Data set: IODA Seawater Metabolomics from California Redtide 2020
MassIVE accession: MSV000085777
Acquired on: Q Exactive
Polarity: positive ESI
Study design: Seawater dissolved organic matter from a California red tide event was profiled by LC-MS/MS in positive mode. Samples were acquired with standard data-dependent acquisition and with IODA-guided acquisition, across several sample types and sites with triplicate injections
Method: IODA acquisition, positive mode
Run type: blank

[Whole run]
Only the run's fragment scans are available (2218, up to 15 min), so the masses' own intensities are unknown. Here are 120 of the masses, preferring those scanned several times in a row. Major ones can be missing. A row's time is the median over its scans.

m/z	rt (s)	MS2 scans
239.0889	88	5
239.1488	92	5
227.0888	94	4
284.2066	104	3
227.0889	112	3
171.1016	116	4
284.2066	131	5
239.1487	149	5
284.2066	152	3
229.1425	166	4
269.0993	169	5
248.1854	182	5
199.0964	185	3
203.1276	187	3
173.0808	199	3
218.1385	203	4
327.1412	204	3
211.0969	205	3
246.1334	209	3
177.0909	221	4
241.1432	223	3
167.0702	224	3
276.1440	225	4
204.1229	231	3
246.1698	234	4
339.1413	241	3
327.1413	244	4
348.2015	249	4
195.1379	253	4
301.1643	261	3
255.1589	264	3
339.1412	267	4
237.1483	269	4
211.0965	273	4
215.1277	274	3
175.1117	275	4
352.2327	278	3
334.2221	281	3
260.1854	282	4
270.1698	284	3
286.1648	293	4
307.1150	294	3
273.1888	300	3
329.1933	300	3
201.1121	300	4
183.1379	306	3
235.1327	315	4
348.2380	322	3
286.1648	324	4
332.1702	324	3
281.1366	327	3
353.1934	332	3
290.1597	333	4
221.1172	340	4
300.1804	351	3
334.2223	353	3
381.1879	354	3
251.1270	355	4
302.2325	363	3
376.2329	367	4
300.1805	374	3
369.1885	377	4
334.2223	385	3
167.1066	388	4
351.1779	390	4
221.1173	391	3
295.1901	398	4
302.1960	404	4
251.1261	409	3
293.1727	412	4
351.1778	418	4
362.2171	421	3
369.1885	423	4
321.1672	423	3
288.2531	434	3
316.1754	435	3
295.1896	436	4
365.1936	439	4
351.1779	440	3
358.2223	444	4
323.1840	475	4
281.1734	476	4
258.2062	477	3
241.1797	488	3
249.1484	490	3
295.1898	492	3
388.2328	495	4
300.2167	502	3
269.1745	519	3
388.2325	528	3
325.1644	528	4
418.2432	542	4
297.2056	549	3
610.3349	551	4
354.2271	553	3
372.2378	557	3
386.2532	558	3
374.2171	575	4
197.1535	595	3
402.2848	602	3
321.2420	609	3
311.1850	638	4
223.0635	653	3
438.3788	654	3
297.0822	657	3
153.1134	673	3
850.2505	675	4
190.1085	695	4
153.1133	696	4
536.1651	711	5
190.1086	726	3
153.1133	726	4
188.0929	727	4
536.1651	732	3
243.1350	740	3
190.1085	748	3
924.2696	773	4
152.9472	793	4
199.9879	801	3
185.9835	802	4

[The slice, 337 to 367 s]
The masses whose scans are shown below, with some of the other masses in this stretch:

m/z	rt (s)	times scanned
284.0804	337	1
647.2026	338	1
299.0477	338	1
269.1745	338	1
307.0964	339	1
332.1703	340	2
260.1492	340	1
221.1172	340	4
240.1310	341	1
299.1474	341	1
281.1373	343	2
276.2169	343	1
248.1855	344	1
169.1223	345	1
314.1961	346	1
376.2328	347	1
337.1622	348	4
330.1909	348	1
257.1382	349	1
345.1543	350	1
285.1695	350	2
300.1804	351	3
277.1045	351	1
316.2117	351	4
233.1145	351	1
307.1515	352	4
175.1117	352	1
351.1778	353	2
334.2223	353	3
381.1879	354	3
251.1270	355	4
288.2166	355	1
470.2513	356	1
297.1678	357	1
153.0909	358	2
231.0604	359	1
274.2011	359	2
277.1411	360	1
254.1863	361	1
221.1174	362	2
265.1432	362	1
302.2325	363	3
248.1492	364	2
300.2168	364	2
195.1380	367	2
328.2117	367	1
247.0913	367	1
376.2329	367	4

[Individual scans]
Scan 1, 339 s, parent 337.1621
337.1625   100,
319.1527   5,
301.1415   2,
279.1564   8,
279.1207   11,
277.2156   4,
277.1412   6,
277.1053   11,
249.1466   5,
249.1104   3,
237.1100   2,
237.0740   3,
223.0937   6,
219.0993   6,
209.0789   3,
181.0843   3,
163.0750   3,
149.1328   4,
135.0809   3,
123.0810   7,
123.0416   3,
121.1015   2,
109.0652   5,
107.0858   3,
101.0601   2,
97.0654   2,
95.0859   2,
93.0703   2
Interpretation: Likely formula C16H26O6 ([M+Na]+, ion C16H26NaO6+). Confidence 0.82.
Fragment ions:
  93.0703: C7H9+
  95.0859: C7H11+
  97.0654: C6H9O+
  101.0601: C5H9O2+
  107.0858: C8H11+
  109.0652: C7H9O+
  123.0416: C5H8NaO2+
  135.0809: C9H11O+
  149.1328: C11H17+
  163.0750: C10H11O2+
  181.0843: C8H14NaO3+
  209.0789: C9H14NaO4+
  219.0993: C11H16NaO3+
  223.0937: C10H16NaO4+
  237.0740: C10H14NaO5+
  237.1100: C11H18NaO4+
  249.1104: C12H18NaO4+ (C4H8O2 lost)
  249.1466: C13H22NaO3+ (C3H4O3 lost)
  277.1053: C13H18NaO5+ (C3H8O lost)
  277.1412: C14H22NaO4+ (C2H4O2 lost)
  279.1207: C13H20NaO5+ (C3H6O lost)
  279.1564: C14H24NaO4+ (C2H2O2 lost)
  319.1527: C16H24NaO5+ (H2O lost)
  337.1625: C16H26NaO6+ (precursor)

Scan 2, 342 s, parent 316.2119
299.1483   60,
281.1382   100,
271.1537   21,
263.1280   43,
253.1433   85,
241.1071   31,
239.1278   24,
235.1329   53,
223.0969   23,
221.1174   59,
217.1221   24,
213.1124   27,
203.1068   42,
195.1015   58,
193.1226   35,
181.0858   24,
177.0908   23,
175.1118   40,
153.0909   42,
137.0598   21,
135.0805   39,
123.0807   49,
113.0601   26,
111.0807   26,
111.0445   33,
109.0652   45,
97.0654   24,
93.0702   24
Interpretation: Likely formula C16H26O5 ([M+NH4]+, ion C16H30NO5+). Confidence 0.78.
Fragment ions:
  93.0702: C7H9+
  97.0654: C6H9O+
  109.0652: C7H9O+
  111.0445: C6H7O2+
  111.0807: C7H11O+
  113.0601: C6H9O2+
  135.0805: C9H11O+
  137.0598: C8H9O2+
  153.0909: C9H13O2+
  203.1068: C13H15O2+
  213.1124: C11H17O4+
  217.1221: C14H17O2+
  221.1174: C13H17O3+
  235.1329: C14H19O3+
  239.1278: C13H19O4+
  253.1433: C14H21O4+
  271.1537: C14H23O5+ (C2H7N lost)

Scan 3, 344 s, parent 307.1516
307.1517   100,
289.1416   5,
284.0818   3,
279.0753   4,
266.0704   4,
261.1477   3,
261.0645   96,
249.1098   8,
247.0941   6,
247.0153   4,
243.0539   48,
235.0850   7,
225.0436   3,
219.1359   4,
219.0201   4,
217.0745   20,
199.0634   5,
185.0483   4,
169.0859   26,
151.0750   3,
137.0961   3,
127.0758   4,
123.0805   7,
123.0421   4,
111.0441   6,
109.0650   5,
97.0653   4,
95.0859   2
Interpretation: Likely formula C15H24O5 ([M+Na]+, ion C15H24NaO5+). Some main peaks are unassigned, so the spectrum may be mixed.

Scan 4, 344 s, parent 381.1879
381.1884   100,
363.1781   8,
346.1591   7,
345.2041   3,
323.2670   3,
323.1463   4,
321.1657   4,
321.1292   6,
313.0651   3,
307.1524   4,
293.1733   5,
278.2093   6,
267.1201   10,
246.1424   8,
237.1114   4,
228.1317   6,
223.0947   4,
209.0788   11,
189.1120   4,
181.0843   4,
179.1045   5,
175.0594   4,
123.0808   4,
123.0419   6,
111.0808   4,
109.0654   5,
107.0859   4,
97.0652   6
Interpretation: Likely formula C18H30O7 ([M+Na]+, ion C18H30NaO7+). Confidence 0.80.
Fragment ions:
  97.0652: C6H9O+
  107.0859: C8H11+
  109.0654: C7H9O+
  111.0808: C7H11O+
  123.0419: C5H8NaO2+
  179.1045: C9H16NaO2+
  181.0843: C8H14NaO3+
  189.1120: C9H17O4+
  209.0788: C9H14NaO4+
  223.0947: C10H16NaO4+
  237.1114: C11H18NaO4+
  267.1201: C12H20NaO5+
  293.1733: C15H26NaO4+ (C3H4O3 lost)
  307.1524: C15H24NaO5+ (C3H6O2 lost)
  323.1463: C15H24NaO6+ (C3H6O lost)
  363.1781: C18H28NaO6+ (H2O lost)
  381.1884: C18H30NaO7+ (precursor)

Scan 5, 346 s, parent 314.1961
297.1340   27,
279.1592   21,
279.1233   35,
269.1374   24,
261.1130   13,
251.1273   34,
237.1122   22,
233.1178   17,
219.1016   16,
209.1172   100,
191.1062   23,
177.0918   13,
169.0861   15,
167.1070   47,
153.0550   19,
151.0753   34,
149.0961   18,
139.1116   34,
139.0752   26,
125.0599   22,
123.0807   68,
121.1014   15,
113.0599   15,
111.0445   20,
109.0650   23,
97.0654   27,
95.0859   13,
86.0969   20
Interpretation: Composition C16H28NO5+; not identified further. Confidence 0.94.
Fragment ions:
  95.0859: C7H11+
  97.0654: C6H9O+
  109.0650: C7H9O+
  111.0445: C6H7O2+
  113.0599: C6H9O2+
  125.0599: C7H9O2+
  139.1116: C9H15O+
  149.0961: C10H13O+
  151.0753: C9H11O2+
  153.0550: C8H9O3+
  167.1070: C10H15O2+
  169.0861: C9H13O3+
  209.1172: C12H17O3+
  219.1016: C13H15O3+
  233.1178: C14H17O3+
  237.1122: C13H17O4+
  251.1273: C14H19O4+
  279.1592: C16H23O4+ (H2O + NH3 lost)

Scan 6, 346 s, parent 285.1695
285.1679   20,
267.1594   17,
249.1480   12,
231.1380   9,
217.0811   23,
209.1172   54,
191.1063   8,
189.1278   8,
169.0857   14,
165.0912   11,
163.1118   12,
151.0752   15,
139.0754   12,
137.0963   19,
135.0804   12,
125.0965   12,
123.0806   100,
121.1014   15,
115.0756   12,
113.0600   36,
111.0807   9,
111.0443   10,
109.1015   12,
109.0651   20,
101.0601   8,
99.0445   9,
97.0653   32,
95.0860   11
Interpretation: Composition C15H25O5+; not identified further. Confidence 1.00.
Fragment ions:
  95.0860: C7H11+
  97.0653: C6H9O+
  99.0445: C5H7O2+
  101.0601: C5H9O2+
  109.0651: C7H9O+
  109.1015: C8H13+
  111.0443: C6H7O2+
  111.0807: C7H11O+
  113.0600: C6H9O2+
  115.0756: C6H11O2+
  125.0965: C8H13O+
  135.0804: C9H11O+
  151.0752: C9H11O2+
  163.1118: C11H15O+
  165.0912: C10H13O2+
  169.0857: C9H13O3+
  189.1278: C13H17O+
  191.1063: C12H15O2+
  209.1172: C12H17O3+ (C3H8O2 lost)
  231.1380: C15H19O2+ (3 H2O lost)
  267.1594: C15H23O4+ (H2O lost)
  285.1679: C15H25O5+ (precursor)

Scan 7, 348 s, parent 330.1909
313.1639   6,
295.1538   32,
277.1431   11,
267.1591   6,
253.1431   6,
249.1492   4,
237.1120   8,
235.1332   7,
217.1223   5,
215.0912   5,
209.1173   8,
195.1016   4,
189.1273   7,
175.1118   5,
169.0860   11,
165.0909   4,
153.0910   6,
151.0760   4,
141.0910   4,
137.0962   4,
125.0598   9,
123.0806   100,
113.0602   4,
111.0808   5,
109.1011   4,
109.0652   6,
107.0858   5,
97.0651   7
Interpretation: Likely formula C16H24O6 ([M+NH4]+, ion C16H28NO6+). Confidence 0.98.
Fragment ions:
  97.0651: C6H9O+
  107.0858: C8H11+
  109.0652: C7H9O+
  111.0808: C7H11O+
  125.0598: C7H9O2+
  141.0910: C8H13O2+
  153.0910: C9H13O2+
  169.0860: C9H13O3+
  175.1118: C12H15O+
  189.1273: C13H17O+
  195.1016: C11H15O3+
  209.1173: C12H17O3+
  215.0912: C10H15O5+
  217.1223: C14H17O2+
  235.1332: C14H19O3+
  237.1120: C13H17O4+
  253.1431: C14H21O4+ (C2H7NO2 lost)
  267.1591: C15H23O4+ (CH5NO2 lost)
  277.1431: C16H21O4+ (2 H2O + NH3 lost)
  295.1538: C16H23O5+ (H2O + NH3 lost)
  313.1639: C16H25O6+ (NH3 lost)

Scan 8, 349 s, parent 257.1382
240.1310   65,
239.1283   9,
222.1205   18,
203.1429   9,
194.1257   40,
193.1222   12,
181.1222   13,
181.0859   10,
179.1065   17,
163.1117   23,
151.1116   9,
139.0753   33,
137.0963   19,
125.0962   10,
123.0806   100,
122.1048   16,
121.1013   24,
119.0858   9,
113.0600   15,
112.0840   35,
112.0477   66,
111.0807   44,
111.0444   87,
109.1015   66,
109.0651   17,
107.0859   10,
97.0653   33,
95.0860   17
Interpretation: Likely formula C13H20O5 ([M+H]+, ion C13H21O5+). Confidence 0.76.
Fragment ions:
  95.0860: C7H11+
  97.0653: C6H9O+
  107.0859: C8H11+
  109.0651: C7H9O+
  109.1015: C8H13+
  111.0444: C6H7O2+
  111.0807: C7H11O+
  113.0600: C6H9O2+
  119.0858: C9H11+
  125.0962: C8H13O+
  151.1116: C10H15O+
  163.1117: C11H15O+ (C2H6O4 lost)
  179.1065: C11H15O2+ (C2H6O3 lost)
  181.0859: C10H13O3+ (C3H8O2 lost)
  181.1222: C11H17O2+ (C2H4O3 lost)
  193.1222: C12H17O2+ (CH2O2 + H2O lost)
  239.1283: C13H19O4+ (H2O lost)

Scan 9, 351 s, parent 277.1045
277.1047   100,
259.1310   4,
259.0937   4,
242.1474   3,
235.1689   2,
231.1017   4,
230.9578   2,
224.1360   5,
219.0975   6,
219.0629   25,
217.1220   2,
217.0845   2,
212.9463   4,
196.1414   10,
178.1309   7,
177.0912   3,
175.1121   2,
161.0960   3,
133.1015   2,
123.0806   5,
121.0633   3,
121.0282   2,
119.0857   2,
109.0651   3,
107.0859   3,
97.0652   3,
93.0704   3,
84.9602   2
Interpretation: Likely formula C13H18O5 ([M+Na]+, ion C13H18NaO5+). Confidence 0.98.
Fragment ions:
  93.0704: C7H9+
  97.0652: C6H9O+
  107.0859: C8H11+
  109.0651: C7H9O+
  119.0857: C9H11+
  121.0282: C7H5O2+
  121.0633: C6H10NaO+
  133.1015: C10H13+
  161.0960: C11H13O+
  175.1121: C12H15O+
  177.0912: C11H13O2+
  217.0845: C11H14NaO3+ (C2H4O2 lost)
  219.0629: C10H12NaO4+ (C3H6O lost)
  259.0937: C13H16NaO4+ (H2O lost)
  277.1047: C13H18NaO5+ (precursor)

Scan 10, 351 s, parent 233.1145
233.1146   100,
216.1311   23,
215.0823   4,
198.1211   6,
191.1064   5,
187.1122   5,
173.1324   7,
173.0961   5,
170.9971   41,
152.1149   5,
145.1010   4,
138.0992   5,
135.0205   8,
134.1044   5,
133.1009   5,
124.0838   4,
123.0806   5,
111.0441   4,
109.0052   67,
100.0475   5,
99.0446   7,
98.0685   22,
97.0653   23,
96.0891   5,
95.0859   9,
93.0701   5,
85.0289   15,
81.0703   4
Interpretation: Likely formula C12H18O3 ([M+Na]+, ion C12H18NaO3+). Confidence 0.93.
Fragment ions:
  81.0703: C6H9+
  85.0289: C4H5O2+
  93.0701: C7H9+
  95.0859: C7H11+
  97.0653: C6H9O+
  99.0446: C5H7O2+
  111.0441: C6H7O2+
  133.1009: C10H13+
  145.1010: C11H13+
  173.0961: C12H13O+
  191.1064: C12H15O2+
  233.1146: C12H18NaO3+ (precursor)

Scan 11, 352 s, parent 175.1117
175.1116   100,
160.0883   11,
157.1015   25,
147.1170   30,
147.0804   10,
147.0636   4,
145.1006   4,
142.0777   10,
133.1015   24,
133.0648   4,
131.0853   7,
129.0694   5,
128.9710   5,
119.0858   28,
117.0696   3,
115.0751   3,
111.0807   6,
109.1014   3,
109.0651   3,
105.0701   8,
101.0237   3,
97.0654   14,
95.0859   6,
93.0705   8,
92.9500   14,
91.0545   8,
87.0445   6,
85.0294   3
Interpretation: Elutes with scan 10, and the two masses fit one molecule, C12H18O3, as [M+Na]+ there and [M+H-2H2O]+ here. The ion is then C12H15O+.
Fragment ions:
  91.0545: C7H7+ (C5H8O lost)
  93.0705: C7H9+ (C5H6O lost)
  95.0859: C7H11+ (C5H4O lost)
  97.0654: C6H9O+ (C6H6 lost)
  105.0701: C8H9+ (C4H6O lost)
  109.0651: C7H9O+ (C5H6 lost)
  109.1014: C8H13+ (C4H2O lost)
  111.0807: C7H11O+ (C5H4 lost)
  117.0696: C9H9+ (C3H6O lost)
  119.0858: C9H11+ (C3H4O lost)
  129.0694: C10H9+ (C2H6O lost)
  131.0853: C10H11+ (C2H4O lost)
  133.0648: C9H9O+ (C3H6 lost)
  133.1015: C10H13+ (C2H2O lost)
  142.0777: C11H10+•
  145.1006: C11H13+ (CH2O lost)
  147.0804: C10H11O+ (C2H4 lost)
  147.1170: C11H15+ (CO lost)
  157.1015: C12H13+ (H2O lost)
  160.0883: C11H12O+•
  175.1116: C12H15O+ (precursor)

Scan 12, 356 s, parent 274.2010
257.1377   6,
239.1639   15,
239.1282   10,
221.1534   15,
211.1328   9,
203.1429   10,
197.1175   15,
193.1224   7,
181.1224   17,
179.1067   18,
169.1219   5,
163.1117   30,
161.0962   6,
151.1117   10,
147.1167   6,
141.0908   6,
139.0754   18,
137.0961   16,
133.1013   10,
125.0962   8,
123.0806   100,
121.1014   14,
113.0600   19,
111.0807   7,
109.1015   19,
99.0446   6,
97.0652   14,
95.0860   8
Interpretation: Likely formula C14H24O4 ([M+NH4]+, ion C14H28NO4+). Confidence 0.90.
Fragment ions:
  95.0860: C7H11+
  97.0652: C6H9O+
  99.0446: C5H7O2+
  109.1015: C8H13+
  111.0807: C7H11O+
  113.0600: C6H9O2+
  125.0962: C8H13O+
  133.1013: C10H13+
  141.0908: C8H13O2+
  147.1167: C11H15+
  161.0962: C11H13O+
  163.1117: C11H15O+
  169.1219: C10H17O2+
  179.1067: C11H15O2+
  181.1224: C11H17O2+
  193.1224: C12H17O2+
  197.1175: C11H17O3+
  203.1429: C14H19O+
  211.1328: C12H19O3+
  221.1534: C14H21O2+ (2 H2O + NH3 lost)
  239.1639: C14H23O3+ (H2O + NH3 lost)

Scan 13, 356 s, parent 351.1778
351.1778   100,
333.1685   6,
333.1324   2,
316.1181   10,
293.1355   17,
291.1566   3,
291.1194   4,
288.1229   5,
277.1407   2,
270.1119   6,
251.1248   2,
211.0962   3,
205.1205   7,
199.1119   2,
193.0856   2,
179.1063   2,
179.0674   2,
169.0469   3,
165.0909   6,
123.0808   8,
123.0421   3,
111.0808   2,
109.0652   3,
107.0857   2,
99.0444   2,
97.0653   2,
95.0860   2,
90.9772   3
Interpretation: Likely formula C17H28O6 ([M+Na]+, ion C17H28NaO6+). Confidence 0.84.
Fragment ions:
  95.0860: C7H11+
  97.0653: C6H9O+
  99.0444: C5H7O2+
  107.0857: C8H11+
  109.0652: C7H9O+
  111.0808: C7H11O+
  123.0421: C5H8NaO2+
  165.0909: C10H13O2+
  169.0469: C6H10NaO4+
  179.0674: C8H12NaO3+
  179.1063: C11H15O2+
  193.0856: C11H13O3+
  199.1119: C14H15O+
  205.1205: C11H18NaO2+
  211.0962: C11H15O4+
  277.1407: C14H22NaO4+ (C3H6O2 lost)
  291.1566: C15H24NaO4+ (C2H4O2 lost)
  293.1355: C14H22NaO5+ (C3H6O lost)
  333.1685: C17H26NaO5+ (H2O lost)
  351.1778: C17H28NaO6+ (precursor)

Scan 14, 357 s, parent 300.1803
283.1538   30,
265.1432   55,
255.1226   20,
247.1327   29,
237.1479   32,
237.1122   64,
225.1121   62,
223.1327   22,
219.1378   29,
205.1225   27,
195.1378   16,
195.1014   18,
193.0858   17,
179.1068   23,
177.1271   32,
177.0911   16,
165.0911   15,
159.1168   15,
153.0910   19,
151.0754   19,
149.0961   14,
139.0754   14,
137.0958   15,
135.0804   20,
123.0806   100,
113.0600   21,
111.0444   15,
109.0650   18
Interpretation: Composition C15H26NO5+; not identified further. Confidence 1.00.
Fragment ions:
  109.0650: C7H9O+
  111.0444: C6H7O2+
  113.0600: C6H9O2+
  135.0804: C9H11O+
  149.0961: C10H13O+
  151.0754: C9H11O2+
  153.0910: C9H13O2+
  159.1168: C12H15+
  165.0911: C10H13O2+
  177.1271: C12H17O+
  179.1068: C11H15O2+
  195.1014: C11H15O3+
  195.1378: C12H19O2+
  205.1225: C13H17O2+
  219.1378: C14H19O2+
  223.1327: C13H19O3+ (C2H7NO2 lost)
  225.1121: C12H17O4+ (C3H9NO lost)
  237.1122: C13H17O4+
  247.1327: C15H19O3+ (2 H2O + NH3 lost)
  255.1226: C13H19O5+ (C2H7N lost)
  265.1432: C15H21O4+ (H2O + NH3 lost)
  283.1538: C15H23O5+ (NH3 lost)

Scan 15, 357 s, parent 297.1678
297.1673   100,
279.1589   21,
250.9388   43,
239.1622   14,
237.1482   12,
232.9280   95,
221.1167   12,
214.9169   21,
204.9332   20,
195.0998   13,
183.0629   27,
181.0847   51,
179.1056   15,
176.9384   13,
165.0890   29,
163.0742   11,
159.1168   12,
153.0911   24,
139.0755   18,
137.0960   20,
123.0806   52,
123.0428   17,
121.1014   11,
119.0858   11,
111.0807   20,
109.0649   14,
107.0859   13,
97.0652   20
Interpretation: Precursor loses H2O to 279.1589, C2H4O2 to 237.1482. Low-mass fragments fit 159.1168 C12H15+, 119.0858 C9H11+, 111.0807 C7H11O+, 109.0649 C7H9O+, 107.0859 C8H11+, 97.0652 C6H9O+.

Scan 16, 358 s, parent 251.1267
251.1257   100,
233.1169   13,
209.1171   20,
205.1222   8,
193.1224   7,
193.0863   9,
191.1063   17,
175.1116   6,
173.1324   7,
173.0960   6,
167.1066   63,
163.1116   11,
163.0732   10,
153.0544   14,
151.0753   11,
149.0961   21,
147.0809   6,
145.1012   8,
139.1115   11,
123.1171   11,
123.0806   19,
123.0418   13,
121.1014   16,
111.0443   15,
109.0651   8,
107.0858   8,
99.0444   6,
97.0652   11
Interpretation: Likely formula C12H20O4 ([M+Na]+, ion C12H20NaO4+). Confidence 0.74.
Fragment ions:
  97.0652: C6H9O+
  99.0444: C5H7O2+
  107.0858: C8H11+
  109.0651: C7H9O+
  111.0443: C6H7O2+
  123.0418: C5H8NaO2+
  123.1171: C9H15+
  139.1115: C9H15O+
  145.1012: C11H13+
  147.0809: C10H11O+
  149.0961: C10H13O+
  151.0753: C9H11O2+
  153.0544: C8H9O3+
  163.0732: C8H12NaO2+ (C4H8O2 lost)
  163.1116: C11H15O+
  167.1066: C10H15O2+ (C2H5NaO2 lost)
  173.0960: C12H13O+
  175.1116: C12H15O+
  191.1063: C12H15O2+
  193.1224: C12H17O2+
  209.1171: C12H17O3+
  251.1257: C12H20NaO4+ (precursor)

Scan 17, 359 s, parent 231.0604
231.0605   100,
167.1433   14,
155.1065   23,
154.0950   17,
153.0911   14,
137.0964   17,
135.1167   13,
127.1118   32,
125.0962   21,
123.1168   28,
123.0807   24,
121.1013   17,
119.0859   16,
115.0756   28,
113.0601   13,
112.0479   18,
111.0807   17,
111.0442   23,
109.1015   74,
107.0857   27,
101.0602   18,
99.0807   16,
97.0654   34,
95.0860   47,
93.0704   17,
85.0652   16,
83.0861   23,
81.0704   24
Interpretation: Low-mass fragments fit 101.0602 C5H9O2+. Candidate ion formulas, none certain: C10H16O2PS+ 0.16.

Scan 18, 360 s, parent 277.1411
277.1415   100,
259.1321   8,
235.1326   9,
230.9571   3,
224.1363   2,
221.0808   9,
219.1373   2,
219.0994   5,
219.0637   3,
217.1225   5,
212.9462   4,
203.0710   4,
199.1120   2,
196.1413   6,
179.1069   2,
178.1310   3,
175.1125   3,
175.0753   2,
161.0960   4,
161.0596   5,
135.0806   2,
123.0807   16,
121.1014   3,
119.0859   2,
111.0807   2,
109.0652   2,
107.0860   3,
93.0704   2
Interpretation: Tentative composition C14H22NaO4+. Confidence 0.59.
Fragment ions:
  93.0704: C7H9+
  107.0860: C8H11+
  109.0652: C7H9O+
  111.0807: C7H11O+
  119.0859: C9H11+
  135.0806: C9H11O+
  161.0960: C11H13O+
  175.0753: C11H11O2+
  175.1125: C12H15O+
  179.1069: C11H15O2+ (C3H7NaO2 lost)
  199.1120: C14H15O+
  217.1225: C14H17O2+
  219.0637: C10H12NaO4+ (C4H10 lost)
  219.0994: C11H16NaO3+ (C3H6O lost)
  235.1326: C14H19O3+
  259.1321: C14H20NaO3+ (H2O lost)
  277.1415: C14H22NaO4+ (precursor)

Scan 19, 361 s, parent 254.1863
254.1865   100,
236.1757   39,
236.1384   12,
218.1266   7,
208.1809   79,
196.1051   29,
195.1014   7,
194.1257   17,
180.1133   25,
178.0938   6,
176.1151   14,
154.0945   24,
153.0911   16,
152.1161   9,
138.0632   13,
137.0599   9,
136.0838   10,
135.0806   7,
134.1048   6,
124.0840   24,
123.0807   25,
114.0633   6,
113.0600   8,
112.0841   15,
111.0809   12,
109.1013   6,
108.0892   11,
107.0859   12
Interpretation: Likely formula C13H23N3O2 ([M+H]+, ion C13H24N3O2+). Confidence 0.86.
Fragment ions:
  107.0859: C8H11+
  109.1013: C8H13+
  111.0809: C7H11O+
  113.0600: C6H9O2+
  135.0806: C9H11O+
  137.0599: C8H9O2+
  153.0911: C9H13O2+
  180.1133: C9H14N3O+ (C4H10O lost)
  208.1809: C12H22N3+ (CH2O2 lost)
  236.1757: C13H22N3O+ (H2O lost)
  254.1865: C13H24N3O2+ (precursor)

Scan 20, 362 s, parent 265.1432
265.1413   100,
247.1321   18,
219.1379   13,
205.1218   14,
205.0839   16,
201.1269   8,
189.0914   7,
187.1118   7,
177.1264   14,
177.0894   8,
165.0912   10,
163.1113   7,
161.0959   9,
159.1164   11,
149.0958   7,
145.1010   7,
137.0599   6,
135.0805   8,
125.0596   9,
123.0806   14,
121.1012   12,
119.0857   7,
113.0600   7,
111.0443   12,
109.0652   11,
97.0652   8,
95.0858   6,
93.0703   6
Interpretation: Precursor loses CH2O2 to 219.1379, C2H4O2 to 205.1218, CH2O2 + H2O to 201.1269, C6H10O4 to 119.0857. Low-mass fragments fit 145.1010 C11H13+, 119.0857 C9H11+, 113.0600 C6H9O2+, 111.0443 C6H7O2+, 109.0652 C7H9O+, 97.0652 C6H9O+, 95.0858 C7H11+, 93.0703 C7H9+.

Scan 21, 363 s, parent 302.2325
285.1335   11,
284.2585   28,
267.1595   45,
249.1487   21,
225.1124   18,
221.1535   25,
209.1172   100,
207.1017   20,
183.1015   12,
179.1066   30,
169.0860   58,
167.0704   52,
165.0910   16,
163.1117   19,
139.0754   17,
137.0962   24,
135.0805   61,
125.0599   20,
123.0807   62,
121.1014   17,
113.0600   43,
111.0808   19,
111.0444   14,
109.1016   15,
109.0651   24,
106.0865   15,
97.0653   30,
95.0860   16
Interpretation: Tentative composition C16H32NO4+. Confidence 0.72.
Fragment ions:
  95.0860: C7H11+
  97.0653: C6H9O+
  109.0651: C7H9O+
  109.1016: C8H13+
  111.0444: C6H7O2+
  111.0808: C7H11O+
  113.0600: C6H9O2+
  125.0599: C7H9O2+
  135.0805: C9H11O+
  163.1117: C11H15O+
  165.0910: C10H13O2+
  221.1535: C14H21O2+

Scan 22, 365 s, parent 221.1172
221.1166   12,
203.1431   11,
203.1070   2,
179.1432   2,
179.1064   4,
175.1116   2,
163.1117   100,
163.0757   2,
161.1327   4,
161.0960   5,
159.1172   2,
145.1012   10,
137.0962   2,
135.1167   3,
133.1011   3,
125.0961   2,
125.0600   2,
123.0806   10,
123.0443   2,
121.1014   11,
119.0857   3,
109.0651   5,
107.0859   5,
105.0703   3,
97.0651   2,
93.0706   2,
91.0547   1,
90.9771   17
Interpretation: Composition C13H17O3+; not identified further. Confidence 1.00.
Fragment ions:
  107.0859: C8H11+
  109.0651: C7H9O+
  145.1012: C11H13+ (C2H4O3 lost)
  161.0960: C11H13O+ (C2H4O2 lost)
  163.1117: C11H15O+ (C2H2O2 lost)
  179.1064: C11H15O2+ (C2H2O lost)
  221.1166: C13H17O3+ (precursor)

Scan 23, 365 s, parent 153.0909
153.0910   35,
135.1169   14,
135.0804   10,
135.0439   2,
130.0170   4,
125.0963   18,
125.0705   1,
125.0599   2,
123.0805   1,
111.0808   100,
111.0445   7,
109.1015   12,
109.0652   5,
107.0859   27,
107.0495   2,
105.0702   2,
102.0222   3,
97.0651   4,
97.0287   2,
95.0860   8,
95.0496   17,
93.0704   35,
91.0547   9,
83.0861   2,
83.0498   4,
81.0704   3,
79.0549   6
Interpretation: Composition C9H13O2+; not identified further. Confidence 1.00.
Fragment ions:
  79.0549: C6H7+ (C3H6O2 lost)
  91.0547: C7H7+ (C2H6O2 lost)
  93.0704: C7H9+ (C2H4O2 lost)
  95.0496: C6H7O+ (C3H6O lost)
  95.0860: C7H11+ (C2H2O2 lost)
  97.0651: C6H9O+ (C3H4O lost)
  107.0859: C8H11+ (CH2O2 lost)
  109.0652: C7H9O+ (C2H4O lost)
  109.1015: C8H13+ (CO2 lost)
  111.0445: C6H7O2+ (C3H6 lost)
  111.0808: C7H11O+ (C2H2O lost)
  125.0963: C8H13O+ (CO lost)
  135.0804: C9H11O+ (H2O lost)
  153.0910: C9H13O2+ (precursor)

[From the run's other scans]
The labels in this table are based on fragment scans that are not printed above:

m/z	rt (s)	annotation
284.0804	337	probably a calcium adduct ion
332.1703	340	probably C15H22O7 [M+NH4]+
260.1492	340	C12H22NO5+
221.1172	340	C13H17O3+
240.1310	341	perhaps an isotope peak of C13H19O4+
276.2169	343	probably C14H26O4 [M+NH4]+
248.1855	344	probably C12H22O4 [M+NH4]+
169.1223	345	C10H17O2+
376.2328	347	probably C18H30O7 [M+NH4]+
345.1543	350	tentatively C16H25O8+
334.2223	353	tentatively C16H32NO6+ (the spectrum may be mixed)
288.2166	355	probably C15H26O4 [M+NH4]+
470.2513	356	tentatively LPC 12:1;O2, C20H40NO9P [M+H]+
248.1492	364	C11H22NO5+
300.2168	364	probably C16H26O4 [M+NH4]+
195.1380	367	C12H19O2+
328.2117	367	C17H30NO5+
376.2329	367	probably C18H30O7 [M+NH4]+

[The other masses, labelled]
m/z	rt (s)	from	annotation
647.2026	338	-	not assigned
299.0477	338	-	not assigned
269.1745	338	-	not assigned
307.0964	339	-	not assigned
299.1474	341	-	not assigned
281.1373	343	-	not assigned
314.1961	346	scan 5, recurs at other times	C16H28NO5+ (perhaps background, or a peak's tail)
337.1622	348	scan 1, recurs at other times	probably C16H26O6 [M+Na]+ (perhaps background, or a peak's tail)
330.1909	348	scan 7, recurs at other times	probably C16H24O6 [M+NH4]+ (perhaps background, or a peak's tail)
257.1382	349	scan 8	probably C13H20O5 [M+H]+
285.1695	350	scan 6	C15H25O5+
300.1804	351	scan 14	C15H26NO5+
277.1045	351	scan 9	probably C13H18O5 [M+Na]+
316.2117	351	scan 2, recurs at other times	probably C16H26O5 [M+NH4]+ (perhaps background, or a peak's tail)
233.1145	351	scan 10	probably C12H18O3 [M+Na]+
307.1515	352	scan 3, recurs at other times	probably C15H24O5 [M+Na]+ (the spectrum may be mixed) (perhaps background, or a peak's tail)
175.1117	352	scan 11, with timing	probably [M+H-2H2O]+ of the molecule that gives 233.1145 (C12H18O3)
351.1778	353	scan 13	probably C17H28O6 [M+Na]+
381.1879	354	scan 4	probably C18H30O7 [M+Na]+
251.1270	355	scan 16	probably C12H20O4 [M+Na]+
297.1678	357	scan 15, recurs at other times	not assigned (perhaps background, or a peak's tail)
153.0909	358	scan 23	C9H13O2+
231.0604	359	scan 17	not assigned
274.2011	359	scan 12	probably C14H24O4 [M+NH4]+
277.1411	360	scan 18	tentatively C14H22NaO4+
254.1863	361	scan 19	probably C13H23N3O2 [M+H]+
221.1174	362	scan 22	C13H17O3+
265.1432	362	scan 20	not assigned
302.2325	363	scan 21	tentatively C16H32NO4+
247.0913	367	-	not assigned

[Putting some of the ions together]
- At 351 s, 2 masses probably come from one molecule, C12H18O3: 233.1145 [M+Na]+ and 175.1117 [M+H-2H2O]+.